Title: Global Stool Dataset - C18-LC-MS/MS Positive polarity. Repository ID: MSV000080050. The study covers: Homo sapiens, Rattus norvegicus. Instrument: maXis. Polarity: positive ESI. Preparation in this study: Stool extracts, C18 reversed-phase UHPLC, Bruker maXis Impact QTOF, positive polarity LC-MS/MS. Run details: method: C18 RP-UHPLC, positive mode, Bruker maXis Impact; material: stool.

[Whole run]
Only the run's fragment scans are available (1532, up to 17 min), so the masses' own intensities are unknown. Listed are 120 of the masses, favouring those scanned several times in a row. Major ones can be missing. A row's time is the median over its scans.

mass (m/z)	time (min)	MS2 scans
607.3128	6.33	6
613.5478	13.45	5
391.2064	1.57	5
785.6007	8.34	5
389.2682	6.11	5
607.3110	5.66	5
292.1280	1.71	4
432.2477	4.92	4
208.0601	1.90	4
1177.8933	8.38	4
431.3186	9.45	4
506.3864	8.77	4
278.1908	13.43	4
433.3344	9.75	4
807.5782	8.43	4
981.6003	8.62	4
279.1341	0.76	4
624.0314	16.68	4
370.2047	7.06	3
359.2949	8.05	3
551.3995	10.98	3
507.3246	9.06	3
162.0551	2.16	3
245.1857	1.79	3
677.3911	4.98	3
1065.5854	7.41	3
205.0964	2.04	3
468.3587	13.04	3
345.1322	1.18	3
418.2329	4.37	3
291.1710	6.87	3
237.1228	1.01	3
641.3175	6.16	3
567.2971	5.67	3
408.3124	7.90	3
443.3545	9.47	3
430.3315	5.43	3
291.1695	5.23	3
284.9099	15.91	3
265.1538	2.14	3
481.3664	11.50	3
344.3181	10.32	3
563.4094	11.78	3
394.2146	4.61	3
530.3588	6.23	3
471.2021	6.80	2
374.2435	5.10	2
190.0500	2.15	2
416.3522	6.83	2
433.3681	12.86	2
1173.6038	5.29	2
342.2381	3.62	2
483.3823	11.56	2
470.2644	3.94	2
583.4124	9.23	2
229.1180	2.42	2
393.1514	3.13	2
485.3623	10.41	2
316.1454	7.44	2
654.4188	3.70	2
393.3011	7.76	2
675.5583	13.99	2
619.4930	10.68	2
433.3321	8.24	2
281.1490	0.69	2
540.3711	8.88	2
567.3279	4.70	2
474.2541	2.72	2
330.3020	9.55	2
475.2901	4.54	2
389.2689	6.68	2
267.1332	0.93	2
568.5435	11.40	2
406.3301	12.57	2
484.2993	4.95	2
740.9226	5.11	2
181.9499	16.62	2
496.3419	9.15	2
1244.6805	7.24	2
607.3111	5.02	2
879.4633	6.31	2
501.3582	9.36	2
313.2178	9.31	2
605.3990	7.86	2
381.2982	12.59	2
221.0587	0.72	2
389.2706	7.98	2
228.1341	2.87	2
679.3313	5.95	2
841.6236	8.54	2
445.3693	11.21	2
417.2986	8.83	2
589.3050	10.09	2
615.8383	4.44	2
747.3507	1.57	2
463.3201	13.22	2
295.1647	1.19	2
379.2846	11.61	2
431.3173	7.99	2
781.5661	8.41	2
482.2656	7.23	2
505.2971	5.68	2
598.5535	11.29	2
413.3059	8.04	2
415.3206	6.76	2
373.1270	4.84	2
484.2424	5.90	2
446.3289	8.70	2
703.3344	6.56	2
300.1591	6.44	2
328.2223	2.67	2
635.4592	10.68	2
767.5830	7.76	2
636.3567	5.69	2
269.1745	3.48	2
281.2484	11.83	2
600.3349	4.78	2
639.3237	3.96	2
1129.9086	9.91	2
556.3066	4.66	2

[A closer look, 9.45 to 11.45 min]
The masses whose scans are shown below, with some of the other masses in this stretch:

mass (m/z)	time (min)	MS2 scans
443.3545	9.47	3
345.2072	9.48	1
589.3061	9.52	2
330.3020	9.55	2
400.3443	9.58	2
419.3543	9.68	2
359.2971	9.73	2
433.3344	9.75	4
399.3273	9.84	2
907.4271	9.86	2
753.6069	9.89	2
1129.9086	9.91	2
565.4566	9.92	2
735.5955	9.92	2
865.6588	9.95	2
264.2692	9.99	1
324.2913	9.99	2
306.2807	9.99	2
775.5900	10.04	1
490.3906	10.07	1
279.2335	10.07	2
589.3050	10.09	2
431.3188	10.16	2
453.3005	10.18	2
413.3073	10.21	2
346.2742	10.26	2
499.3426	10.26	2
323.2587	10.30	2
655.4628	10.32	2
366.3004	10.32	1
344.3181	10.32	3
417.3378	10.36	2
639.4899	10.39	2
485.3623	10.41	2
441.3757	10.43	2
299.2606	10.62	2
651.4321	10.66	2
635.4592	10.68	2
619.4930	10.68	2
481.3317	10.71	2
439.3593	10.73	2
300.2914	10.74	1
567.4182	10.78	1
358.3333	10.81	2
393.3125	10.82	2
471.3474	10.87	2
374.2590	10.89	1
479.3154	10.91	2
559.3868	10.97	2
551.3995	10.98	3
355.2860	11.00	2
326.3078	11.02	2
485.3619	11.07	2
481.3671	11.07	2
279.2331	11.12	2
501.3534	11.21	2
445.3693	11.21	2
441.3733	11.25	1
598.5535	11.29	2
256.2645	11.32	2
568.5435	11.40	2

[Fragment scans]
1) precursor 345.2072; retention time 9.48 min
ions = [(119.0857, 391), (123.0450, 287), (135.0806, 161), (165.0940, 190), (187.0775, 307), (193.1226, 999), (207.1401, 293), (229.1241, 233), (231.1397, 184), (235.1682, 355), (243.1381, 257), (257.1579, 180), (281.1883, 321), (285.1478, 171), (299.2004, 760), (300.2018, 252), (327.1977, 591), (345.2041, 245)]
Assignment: The ion is C21H29O4+.
Annotated peaks: m/z 119.0857 C9H11+; m/z 123.0450 C7H7O2+; m/z 135.0806 C9H11O+; m/z 187.0775 C12H11O2+; m/z 193.1226 C12H17O2+; m/z 207.1401 C13H19O2+; m/z 229.1241 C15H17O2+; m/z 231.1397 C15H19O2+; m/z 235.1682 C15H23O2+; m/z 243.1381 C16H19O2+; m/z 281.1883 C20H25O+ (loss of CH2O2 + H2O); m/z 285.1478 C18H21O3+ (loss of C3H8O); m/z 299.2004 C20H27O2+ (loss of CH2O2); m/z 327.1977 C21H27O3+ (loss of H2O); m/z 345.2041 C21H29O4+ (precursor)

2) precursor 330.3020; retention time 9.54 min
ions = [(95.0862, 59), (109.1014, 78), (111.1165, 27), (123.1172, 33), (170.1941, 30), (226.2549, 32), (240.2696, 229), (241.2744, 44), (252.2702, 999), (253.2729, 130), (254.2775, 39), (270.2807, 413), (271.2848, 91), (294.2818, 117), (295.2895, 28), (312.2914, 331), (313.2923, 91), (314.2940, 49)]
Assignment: Probably Cer 19:0;O2, C19H39NO3, as [M+H]+.
Annotated peaks: m/z 95.0862 C7H11+; m/z 109.1014 C8H13+; m/z 240.2696 C16H34N+ (loss of C3H6O3); m/z 252.2702 C17H34N+ (loss of C2H6O3); m/z 270.2807 C17H36NO+ (loss of C2H4O2); m/z 294.2818 C19H36NO+ (loss of 2 H2O); m/z 312.2914 C19H38NO2+ (loss of H2O)

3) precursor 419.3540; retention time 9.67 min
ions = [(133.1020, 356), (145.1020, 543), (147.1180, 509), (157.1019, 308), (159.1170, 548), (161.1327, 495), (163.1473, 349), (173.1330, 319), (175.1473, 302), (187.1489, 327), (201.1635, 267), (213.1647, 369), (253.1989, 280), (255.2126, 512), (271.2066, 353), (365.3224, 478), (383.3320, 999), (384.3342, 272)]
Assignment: The ion is C27H47O3+. Likely class: Steroids and steroid derivatives.
Annotated peaks: m/z 133.1020 C10H13+; m/z 145.1020 C11H13+; m/z 147.1180 C11H15+; m/z 157.1019 C12H13+; m/z 159.1170 C12H15+; m/z 161.1327 C12H17+; m/z 163.1473 C12H19+; m/z 173.1330 C13H17+; m/z 175.1473 C13H19+; m/z 187.1489 C14H19+; m/z 201.1635 C15H21+; m/z 213.1647 C16H21+; m/z 365.3224 C27H41+ (loss of 3 H2O); m/z 383.3320 C27H43O+ (loss of 2 H2O)

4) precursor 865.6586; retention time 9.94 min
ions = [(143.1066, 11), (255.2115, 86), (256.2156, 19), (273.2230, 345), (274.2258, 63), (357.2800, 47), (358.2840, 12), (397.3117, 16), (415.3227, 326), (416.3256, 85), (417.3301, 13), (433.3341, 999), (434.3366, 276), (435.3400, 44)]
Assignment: The ion is C54H89O8+.
Annotated peaks: m/z 255.2115 C19H27+; m/z 273.2230 C19H29O+; m/z 357.2800 C24H37O2+; m/z 415.3227 C27H43O3+; m/z 433.3341 C27H45O4+

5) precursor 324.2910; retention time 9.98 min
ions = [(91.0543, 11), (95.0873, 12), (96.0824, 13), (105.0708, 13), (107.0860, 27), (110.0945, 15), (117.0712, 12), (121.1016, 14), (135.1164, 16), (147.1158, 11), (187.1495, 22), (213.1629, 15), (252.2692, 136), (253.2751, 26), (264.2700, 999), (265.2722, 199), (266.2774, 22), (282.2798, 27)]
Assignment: The ion is C20H38NO2+. Likely class: Sphingolipids.
Annotated peaks: m/z 252.2692 C17H34N+ (loss of C3H4O2); m/z 264.2700 C18H34N+ (loss of C2H4O2)

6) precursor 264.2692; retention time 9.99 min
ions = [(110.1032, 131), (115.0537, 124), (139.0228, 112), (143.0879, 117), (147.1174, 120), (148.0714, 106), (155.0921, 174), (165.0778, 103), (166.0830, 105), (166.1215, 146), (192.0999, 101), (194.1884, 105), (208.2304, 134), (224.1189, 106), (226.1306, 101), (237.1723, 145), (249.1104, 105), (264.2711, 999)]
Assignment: The ion is C18H34N+. Possibly formed in the source. Much of the strong signal is not assigned to this ion.

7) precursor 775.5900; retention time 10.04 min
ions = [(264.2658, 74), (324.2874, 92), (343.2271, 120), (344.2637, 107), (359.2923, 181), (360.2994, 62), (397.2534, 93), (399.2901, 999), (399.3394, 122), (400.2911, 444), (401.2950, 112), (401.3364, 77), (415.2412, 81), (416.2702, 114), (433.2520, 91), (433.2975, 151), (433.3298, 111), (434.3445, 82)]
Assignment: Tentative composition C48H80NaO6+. A better scan would help confirm this.
Annotated peaks: m/z 401.3364 C25H46NaO2+; m/z 433.2520 C23H38NaO6+

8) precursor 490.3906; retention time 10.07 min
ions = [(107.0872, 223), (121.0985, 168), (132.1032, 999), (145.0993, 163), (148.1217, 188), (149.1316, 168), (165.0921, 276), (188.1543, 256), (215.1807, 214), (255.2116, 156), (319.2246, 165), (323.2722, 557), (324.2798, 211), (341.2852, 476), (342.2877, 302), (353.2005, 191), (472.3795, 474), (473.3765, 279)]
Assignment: The ion is C30H52NO4+. Likely class: Steroids and steroid derivatives.
Annotated peaks: m/z 107.0872 C8H11+; m/z 132.1032 C6H14NO2+; m/z 149.1316 C11H17+; m/z 165.0921 C10H13O2+; m/z 215.1807 C16H23+; m/z 255.2116 C19H27+; m/z 319.2246 C20H31O3+; m/z 341.2852 C24H37O+; m/z 472.3795 C30H50NO3+ (loss of H2O)
Chance of each structure for C30H51NO4 [M+H]+: leucinolithocholic acid, CC(C)CC(NC(=O)CCC(C)C1CCC2C3CCC4CC(O)CCC4(C)C3CCC12C)C(=O)O 0.07; CC(C)C(CC(=O)O)NC(=O)CCC(C)C1CCC2C3CCC4CC(O)CCC4(C)C3CCC12C 0.04; isoleucinolithocholic acid, CCC(C)C(NC(=O)CCC(C)C1CCC2C3CCC4CC(O)CCC4(C)C3CCC12C)C(=O)O 0.04; something else 0.85

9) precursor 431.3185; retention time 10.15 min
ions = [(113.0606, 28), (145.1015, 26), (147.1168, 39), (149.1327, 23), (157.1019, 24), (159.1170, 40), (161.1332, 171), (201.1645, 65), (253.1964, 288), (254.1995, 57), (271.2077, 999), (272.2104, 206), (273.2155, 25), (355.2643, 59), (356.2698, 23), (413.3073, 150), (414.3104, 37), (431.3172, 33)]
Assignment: The ion is C27H43O4+. Likely class: Steroids and steroid derivatives.
Annotated peaks: m/z 159.1170 C12H15+; m/z 161.1332 C12H17+; m/z 201.1645 C15H21+; m/z 253.1964 C19H25+; m/z 271.2077 C19H27O+; m/z 355.2643 C24H35O2+ (loss of C3H8O2); m/z 413.3073 C27H41O3+ (loss of H2O); m/z 431.3172 C27H43O4+ (precursor)

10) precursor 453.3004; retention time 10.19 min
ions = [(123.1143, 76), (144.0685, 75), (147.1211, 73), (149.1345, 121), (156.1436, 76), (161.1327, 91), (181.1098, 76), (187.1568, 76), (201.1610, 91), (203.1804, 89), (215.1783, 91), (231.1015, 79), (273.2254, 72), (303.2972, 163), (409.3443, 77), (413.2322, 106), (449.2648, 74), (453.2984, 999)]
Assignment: Tentative composition C27H42NaO4+. This ion alone may not settle the call.

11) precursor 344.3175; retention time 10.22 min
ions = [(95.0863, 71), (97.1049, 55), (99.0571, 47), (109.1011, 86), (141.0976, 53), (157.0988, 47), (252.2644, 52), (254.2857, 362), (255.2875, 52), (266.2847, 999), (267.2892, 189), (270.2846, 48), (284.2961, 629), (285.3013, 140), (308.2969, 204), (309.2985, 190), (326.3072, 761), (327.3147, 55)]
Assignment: Lipid Cer 20:0;O2 (C20H41NO3, [M+H]+); chains and positions are not fixed.
Annotated peaks: m/z 95.0863 C7H11+; m/z 109.1011 C8H13+; m/z 254.2857 C17H36N+ (loss of C3H6O3); m/z 266.2847 C18H36N+ (loss of C2H6O3); m/z 284.2961 C18H38NO+ (loss of C2H4O2); m/z 308.2969 C20H38NO+ (loss of 2 H2O); m/z 326.3072 C20H40NO2+ (loss of H2O)

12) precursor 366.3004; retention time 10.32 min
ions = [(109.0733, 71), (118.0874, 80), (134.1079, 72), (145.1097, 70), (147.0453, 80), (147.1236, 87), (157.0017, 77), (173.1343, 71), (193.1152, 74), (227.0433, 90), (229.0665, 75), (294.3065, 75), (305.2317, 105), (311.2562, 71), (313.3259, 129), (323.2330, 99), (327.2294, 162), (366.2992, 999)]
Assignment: Elutes with scan 11, and the two masses fit one molecule, C20H41NO3, as [M+H]+ there and [M+Na]+ here. The ion is then C20H41NNaO3+.

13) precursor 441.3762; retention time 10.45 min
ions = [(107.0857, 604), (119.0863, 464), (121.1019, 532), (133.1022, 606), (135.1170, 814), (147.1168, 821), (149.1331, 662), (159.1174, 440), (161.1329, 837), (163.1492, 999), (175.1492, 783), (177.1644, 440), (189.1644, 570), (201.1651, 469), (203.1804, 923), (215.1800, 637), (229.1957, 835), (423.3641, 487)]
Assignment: Neutral formula C30H48O2 ([M+H]+); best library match Soyaspongenol C, SMILES CC1(C)C=CC2(C)CCC3(C)C(=CCC4C5(C)CCC(O)C(C)(CO)C5CCC43C)C2C1. Compound class: Lipids and lipid-like molecules / Prenol lipids.
Annotated peaks: m/z 107.0857 C8H11+; m/z 119.0863 C9H11+; m/z 121.1019 C9H13+; m/z 133.1022 C10H13+; m/z 135.1170 C10H15+; m/z 147.1168 C11H15+; m/z 149.1331 C11H17+; m/z 159.1174 C12H15+; m/z 161.1329 C12H17+; m/z 163.1492 C12H19+; m/z 175.1492 C13H19+; m/z 177.1644 C13H21+; m/z 189.1644 C14H21+; m/z 201.1651 C15H21+; m/z 203.1804 C15H23+; m/z 215.1800 C16H23+; m/z 229.1957 C17H25+; m/z 423.3641 C30H47O+ (loss of H2O)

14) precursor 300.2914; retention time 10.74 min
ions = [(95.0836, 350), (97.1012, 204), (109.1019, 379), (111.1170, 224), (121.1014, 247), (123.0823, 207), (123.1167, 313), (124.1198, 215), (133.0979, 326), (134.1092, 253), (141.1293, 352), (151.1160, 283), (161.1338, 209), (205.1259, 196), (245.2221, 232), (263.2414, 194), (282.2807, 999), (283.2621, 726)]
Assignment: The ion is C18H38NO2+.
Annotated peaks: m/z 97.1012 C7H13+; m/z 109.1019 C8H13+; m/z 111.1170 C8H15+; m/z 121.1014 C9H13+; m/z 123.0823 C8H11O+; m/z 123.1167 C9H15+; m/z 141.1293 C9H17O+; m/z 161.1338 C12H17+; m/z 282.2807 C18H36NO+ (loss of H2O); m/z 283.2621 C18H35O2+ (loss of NH3)

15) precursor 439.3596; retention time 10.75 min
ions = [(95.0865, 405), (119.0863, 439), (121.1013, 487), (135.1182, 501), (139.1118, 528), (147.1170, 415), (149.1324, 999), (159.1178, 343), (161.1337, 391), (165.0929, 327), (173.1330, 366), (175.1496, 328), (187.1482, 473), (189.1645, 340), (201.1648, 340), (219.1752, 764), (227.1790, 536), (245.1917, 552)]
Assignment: The ion is C30H47O2+.
Annotated peaks: m/z 95.0865 C7H11+; m/z 119.0863 C9H11+; m/z 121.1013 C9H13+; m/z 135.1182 C10H15+; m/z 139.1118 C9H15O+; m/z 147.1170 C11H15+; m/z 149.1324 C11H17+; m/z 159.1178 C12H15+; m/z 161.1337 C12H17+; m/z 165.0929 C10H13O2+; m/z 173.1330 C13H17+; m/z 175.1496 C13H19+; m/z 187.1482 C14H19+; m/z 189.1645 C14H21+; m/z 201.1648 C15H21+; m/z 219.1752 C15H23O+; m/z 227.1790 C17H23+; m/z 245.1917 C17H25O+

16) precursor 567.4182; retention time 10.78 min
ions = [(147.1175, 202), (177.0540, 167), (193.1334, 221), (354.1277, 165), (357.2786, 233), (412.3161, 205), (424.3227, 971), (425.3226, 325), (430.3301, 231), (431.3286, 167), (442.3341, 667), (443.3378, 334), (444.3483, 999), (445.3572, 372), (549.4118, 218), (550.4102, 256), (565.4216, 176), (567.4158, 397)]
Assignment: Formula candidates: C35H55N2O4+, score 0.10. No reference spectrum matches.

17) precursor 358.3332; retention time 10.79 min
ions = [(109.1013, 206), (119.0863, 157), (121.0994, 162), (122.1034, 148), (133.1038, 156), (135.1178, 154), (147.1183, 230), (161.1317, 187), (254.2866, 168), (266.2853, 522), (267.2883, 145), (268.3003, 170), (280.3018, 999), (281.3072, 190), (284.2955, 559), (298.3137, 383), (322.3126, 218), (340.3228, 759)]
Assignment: A weak lead: Cer 21:0;O2, C21H43NO3, [M+H]+.
Annotated peaks: m/z 109.1013 C8H13+; m/z 119.0863 C9H11+; m/z 121.0994 C9H13+; m/z 135.1178 C10H15+; m/z 147.1183 C11H15+; m/z 161.1317 C12H17+; m/z 254.2866 C17H36N+; m/z 266.2853 C18H36N+ (loss of C3H8O3); m/z 268.3003 C18H38N+ (loss of C3H6O3); m/z 280.3018 C19H38N+ (loss of C2H6O3); m/z 284.2955 C18H38NO+ (loss of C3H6O2); m/z 298.3137 C19H40NO+ (loss of C2H4O2); m/z 322.3126 C21H40NO+ (loss of 2 H2O); m/z 340.3228 C21H42NO2+ (loss of H2O)

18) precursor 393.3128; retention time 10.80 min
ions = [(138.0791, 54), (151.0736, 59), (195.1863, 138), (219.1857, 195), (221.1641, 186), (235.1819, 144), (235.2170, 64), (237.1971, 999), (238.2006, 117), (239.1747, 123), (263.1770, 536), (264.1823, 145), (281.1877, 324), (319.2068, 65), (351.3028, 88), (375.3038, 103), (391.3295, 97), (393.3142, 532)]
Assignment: The ion is C23H41N2O3+.
Annotated peaks: m/z 151.0736 C9H11O2+; m/z 195.1863 C12H23N2+; m/z 219.1857 C14H23N2+; m/z 221.1641 C13H21N2O+; m/z 235.1819 C14H23N2O+; m/z 235.2170 C15H27N2+; m/z 237.1971 C14H25N2O+; m/z 239.1747 C13H23N2O2+; m/z 263.1770 C15H23N2O2+; m/z 281.1877 C15H25N2O3+; m/z 351.3028 C21H39N2O2+ (loss of C2H2O); m/z 375.3038 C23H39N2O2+ (loss of H2O); m/z 393.3142 C23H41N2O3+ (precursor)

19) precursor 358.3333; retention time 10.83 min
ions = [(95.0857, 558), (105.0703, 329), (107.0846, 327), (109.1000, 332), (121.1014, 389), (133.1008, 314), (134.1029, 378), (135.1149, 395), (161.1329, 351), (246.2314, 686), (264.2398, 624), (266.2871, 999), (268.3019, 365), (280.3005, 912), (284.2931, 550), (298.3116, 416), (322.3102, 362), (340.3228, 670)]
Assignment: Tentative composition C21H44NO3+.
Annotated peaks: m/z 95.0857 C7H11+; m/z 105.0703 C8H9+; m/z 107.0846 C8H11+; m/z 109.1000 C8H13+; m/z 121.1014 C9H13+; m/z 133.1008 C10H13+; m/z 161.1329 C12H17+; m/z 266.2871 C18H36N+ (loss of C3H8O3); m/z 268.3019 C18H38N+ (loss of C3H6O3); m/z 280.3005 C19H38N+ (loss of C2H6O3); m/z 284.2931 C18H38NO+ (loss of C3H6O2); m/z 298.3116 C19H40NO+ (loss of C2H4O2); m/z 322.3102 C21H40NO+ (loss of 2 H2O); m/z 340.3228 C21H42NO2+ (loss of H2O)

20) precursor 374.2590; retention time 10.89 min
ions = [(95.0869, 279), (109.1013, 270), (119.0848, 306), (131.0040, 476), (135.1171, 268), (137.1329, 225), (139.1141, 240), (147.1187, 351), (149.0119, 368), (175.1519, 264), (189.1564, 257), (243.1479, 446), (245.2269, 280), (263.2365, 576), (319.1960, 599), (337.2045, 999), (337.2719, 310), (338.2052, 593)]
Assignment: Small ions: 95.0869 C7H11+. Formula candidates: C19H36NO6+, score 0.11. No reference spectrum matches.

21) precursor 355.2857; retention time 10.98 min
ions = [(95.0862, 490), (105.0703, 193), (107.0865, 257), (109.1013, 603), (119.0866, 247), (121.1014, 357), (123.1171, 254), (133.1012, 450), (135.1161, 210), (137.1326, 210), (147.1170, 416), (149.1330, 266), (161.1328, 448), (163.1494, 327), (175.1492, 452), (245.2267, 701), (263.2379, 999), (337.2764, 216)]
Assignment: Ion C21H39O4+, likely [M+H]+ of C21H38O4; structure open.
Annotated peaks: m/z 95.0862 C7H11+; m/z 105.0703 C8H9+; m/z 107.0865 C8H11+; m/z 109.1013 C8H13+; m/z 119.0866 C9H11+; m/z 121.1014 C9H13+; m/z 123.1171 C9H15+; m/z 133.1012 C10H13+; m/z 135.1161 C10H15+; m/z 137.1326 C10H17+; m/z 147.1170 C11H15+; m/z 149.1330 C11H17+; m/z 161.1328 C12H17+; m/z 163.1494 C12H19+; m/z 175.1492 C13H19+; m/z 245.2267 C18H29+; m/z 263.2379 C18H31O+ (loss of C3H8O3); m/z 337.2764 C21H37O3+ (loss of H2O)

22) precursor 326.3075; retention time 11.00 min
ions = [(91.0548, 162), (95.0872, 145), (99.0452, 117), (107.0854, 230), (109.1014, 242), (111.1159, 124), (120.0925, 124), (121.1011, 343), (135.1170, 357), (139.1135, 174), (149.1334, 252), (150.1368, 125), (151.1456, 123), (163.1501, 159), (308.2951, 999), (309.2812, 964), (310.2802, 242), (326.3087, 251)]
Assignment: A weak lead: NAE 18:1, C20H39NO2, [M+H]+.
Annotated peaks: m/z 91.0548 C7H7+; m/z 95.0872 C7H11+; m/z 99.0452 C5H7O2+; m/z 107.0854 C8H11+; m/z 109.1014 C8H13+; m/z 111.1159 C8H15+; m/z 121.1011 C9H13+; m/z 135.1170 C10H15+; m/z 139.1135 C9H15O+; m/z 149.1334 C11H17+; m/z 163.1501 C12H19+; m/z 308.2951 C20H38NO+ (loss of H2O); m/z 309.2812 C20H37O2+ (loss of NH3); m/z 326.3087 C20H40NO2+ (precursor)

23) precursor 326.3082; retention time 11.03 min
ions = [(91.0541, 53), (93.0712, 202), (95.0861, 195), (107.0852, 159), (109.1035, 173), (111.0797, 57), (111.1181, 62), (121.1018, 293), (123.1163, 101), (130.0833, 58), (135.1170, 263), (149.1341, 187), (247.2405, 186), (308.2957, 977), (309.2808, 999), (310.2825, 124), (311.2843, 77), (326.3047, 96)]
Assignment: Lipid NAE 18:1 (C20H39NO2, [M+H]+); chains and positions are not fixed.
Annotated peaks: m/z 91.0541 C7H7+; m/z 93.0712 C7H9+; m/z 95.0861 C7H11+; m/z 107.0852 C8H11+; m/z 111.0797 C7H11O+; m/z 111.1181 C8H15+; m/z 121.1018 C9H13+; m/z 123.1163 C9H15+; m/z 135.1170 C10H15+; m/z 149.1341 C11H17+; m/z 247.2405 C18H31+; m/z 308.2957 C20H38NO+ (loss of H2O); m/z 309.2808 C20H37O2+ (loss of NH3); m/z 326.3047 C20H40NO2+ (precursor)

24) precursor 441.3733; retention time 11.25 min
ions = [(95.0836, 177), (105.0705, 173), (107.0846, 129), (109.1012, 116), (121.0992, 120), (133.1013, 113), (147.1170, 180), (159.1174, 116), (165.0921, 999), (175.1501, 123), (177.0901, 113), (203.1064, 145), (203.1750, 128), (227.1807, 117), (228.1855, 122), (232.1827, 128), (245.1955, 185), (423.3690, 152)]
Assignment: Tentative composition C30H49O2+.
Annotated peaks: m/z 105.0705 C8H9+; m/z 107.0846 C8H11+; m/z 109.1012 C8H13+; m/z 133.1013 C10H13+; m/z 147.1170 C11H15+; m/z 159.1174 C12H15+; m/z 165.0921 C10H13O2+; m/z 175.1501 C13H19+; m/z 177.0901 C11H13O2+; m/z 203.1064 C13H15O2+; m/z 227.1807 C17H23+

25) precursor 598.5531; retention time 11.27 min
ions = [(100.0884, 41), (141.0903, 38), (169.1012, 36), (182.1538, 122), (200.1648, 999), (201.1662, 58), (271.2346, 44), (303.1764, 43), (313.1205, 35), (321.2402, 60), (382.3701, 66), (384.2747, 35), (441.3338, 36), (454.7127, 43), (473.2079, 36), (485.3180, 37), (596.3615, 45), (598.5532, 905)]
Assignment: Formula candidates: C40H72NO2+, score 0.18. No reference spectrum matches.

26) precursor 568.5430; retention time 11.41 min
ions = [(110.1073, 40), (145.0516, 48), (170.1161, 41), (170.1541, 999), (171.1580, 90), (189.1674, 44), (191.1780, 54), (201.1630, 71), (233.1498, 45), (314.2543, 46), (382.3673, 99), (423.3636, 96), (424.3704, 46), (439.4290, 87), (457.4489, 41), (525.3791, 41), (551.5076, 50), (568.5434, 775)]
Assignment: Formula candidates: C39H70NO+, score 0.54; C34H70N3O3+, score 0.08. If right, neutral C39H69NO, [M+H]+. If C39H70NO+: peaks explained: 439.4290 C32H55+, 201.1630 C15H21+, 191.1780 C14H23+, 170.1541 C10H20NO+. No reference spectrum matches.

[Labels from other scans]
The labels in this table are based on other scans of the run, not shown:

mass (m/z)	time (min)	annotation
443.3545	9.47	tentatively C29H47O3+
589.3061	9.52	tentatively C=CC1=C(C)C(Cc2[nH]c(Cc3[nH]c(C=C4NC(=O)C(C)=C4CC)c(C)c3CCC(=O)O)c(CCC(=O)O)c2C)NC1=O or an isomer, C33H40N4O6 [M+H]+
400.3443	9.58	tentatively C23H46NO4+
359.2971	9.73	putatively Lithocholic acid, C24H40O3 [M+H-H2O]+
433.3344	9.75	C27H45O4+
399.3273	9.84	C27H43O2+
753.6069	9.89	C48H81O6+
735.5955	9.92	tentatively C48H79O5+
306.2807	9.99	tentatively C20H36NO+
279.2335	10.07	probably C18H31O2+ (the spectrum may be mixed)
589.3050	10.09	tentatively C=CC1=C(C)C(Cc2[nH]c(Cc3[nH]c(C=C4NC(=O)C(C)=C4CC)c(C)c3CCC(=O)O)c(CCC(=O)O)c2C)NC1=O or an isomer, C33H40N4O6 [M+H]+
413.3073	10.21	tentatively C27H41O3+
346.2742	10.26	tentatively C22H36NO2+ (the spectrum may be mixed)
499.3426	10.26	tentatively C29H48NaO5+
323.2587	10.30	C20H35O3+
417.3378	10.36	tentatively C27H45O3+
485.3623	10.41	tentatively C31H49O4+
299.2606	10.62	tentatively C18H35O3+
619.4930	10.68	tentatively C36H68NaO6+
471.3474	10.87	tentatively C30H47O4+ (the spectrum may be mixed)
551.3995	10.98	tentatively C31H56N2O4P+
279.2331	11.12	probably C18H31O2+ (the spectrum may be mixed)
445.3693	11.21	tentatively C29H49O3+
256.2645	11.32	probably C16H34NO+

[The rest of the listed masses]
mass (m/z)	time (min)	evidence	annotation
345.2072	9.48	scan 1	C21H29O4+
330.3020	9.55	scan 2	likely Cer 19:0;O2, C19H39NO3 [M+H]+
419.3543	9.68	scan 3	C27H47O3+
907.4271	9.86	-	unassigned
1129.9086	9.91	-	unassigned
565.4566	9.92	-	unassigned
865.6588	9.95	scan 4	C54H89O8+
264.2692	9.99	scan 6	probably C18H34N+ (the spectrum may be mixed)
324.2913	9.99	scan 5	C20H38NO2+
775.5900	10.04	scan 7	tentatively C48H80NaO6+
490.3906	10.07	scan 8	C30H52NO4+
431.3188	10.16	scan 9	C27H43O4+
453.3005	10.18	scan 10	tentatively C27H42NaO4+
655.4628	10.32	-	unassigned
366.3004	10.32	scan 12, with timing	probably [M+Na]+ of the molecule that gives 344.3181 (Cer 20:0;O2)
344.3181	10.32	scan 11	Cer 20:0;O2, C20H41NO3 [M+H]+
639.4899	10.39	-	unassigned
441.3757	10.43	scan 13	putatively Soyaspongenol C, C30H48O2 [M+H]+
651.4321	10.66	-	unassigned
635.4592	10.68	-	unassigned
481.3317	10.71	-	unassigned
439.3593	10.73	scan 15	C30H47O2+
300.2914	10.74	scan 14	C18H38NO2+
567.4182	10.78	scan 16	unassigned
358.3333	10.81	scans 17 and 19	tentatively Cer 21:0;O2, C21H43NO3 [M+H]+
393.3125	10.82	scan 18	C23H41N2O3+
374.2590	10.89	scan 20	unassigned
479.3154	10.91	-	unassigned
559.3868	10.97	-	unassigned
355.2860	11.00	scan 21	probably C21H38O4 [M+H]+
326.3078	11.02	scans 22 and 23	NAE 18:1, C20H39NO2 [M+H]+
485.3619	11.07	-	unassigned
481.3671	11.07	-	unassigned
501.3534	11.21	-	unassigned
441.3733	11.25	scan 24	tentatively C30H49O2+
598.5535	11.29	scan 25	unassigned
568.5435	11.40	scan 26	unassigned

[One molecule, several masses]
- At 10.32 min, 2 masses probably come from one molecule, Cer 20:0;O2 (C20H41NO3): 344.3181 [M+H]+ and 366.3004 [M+Na]+.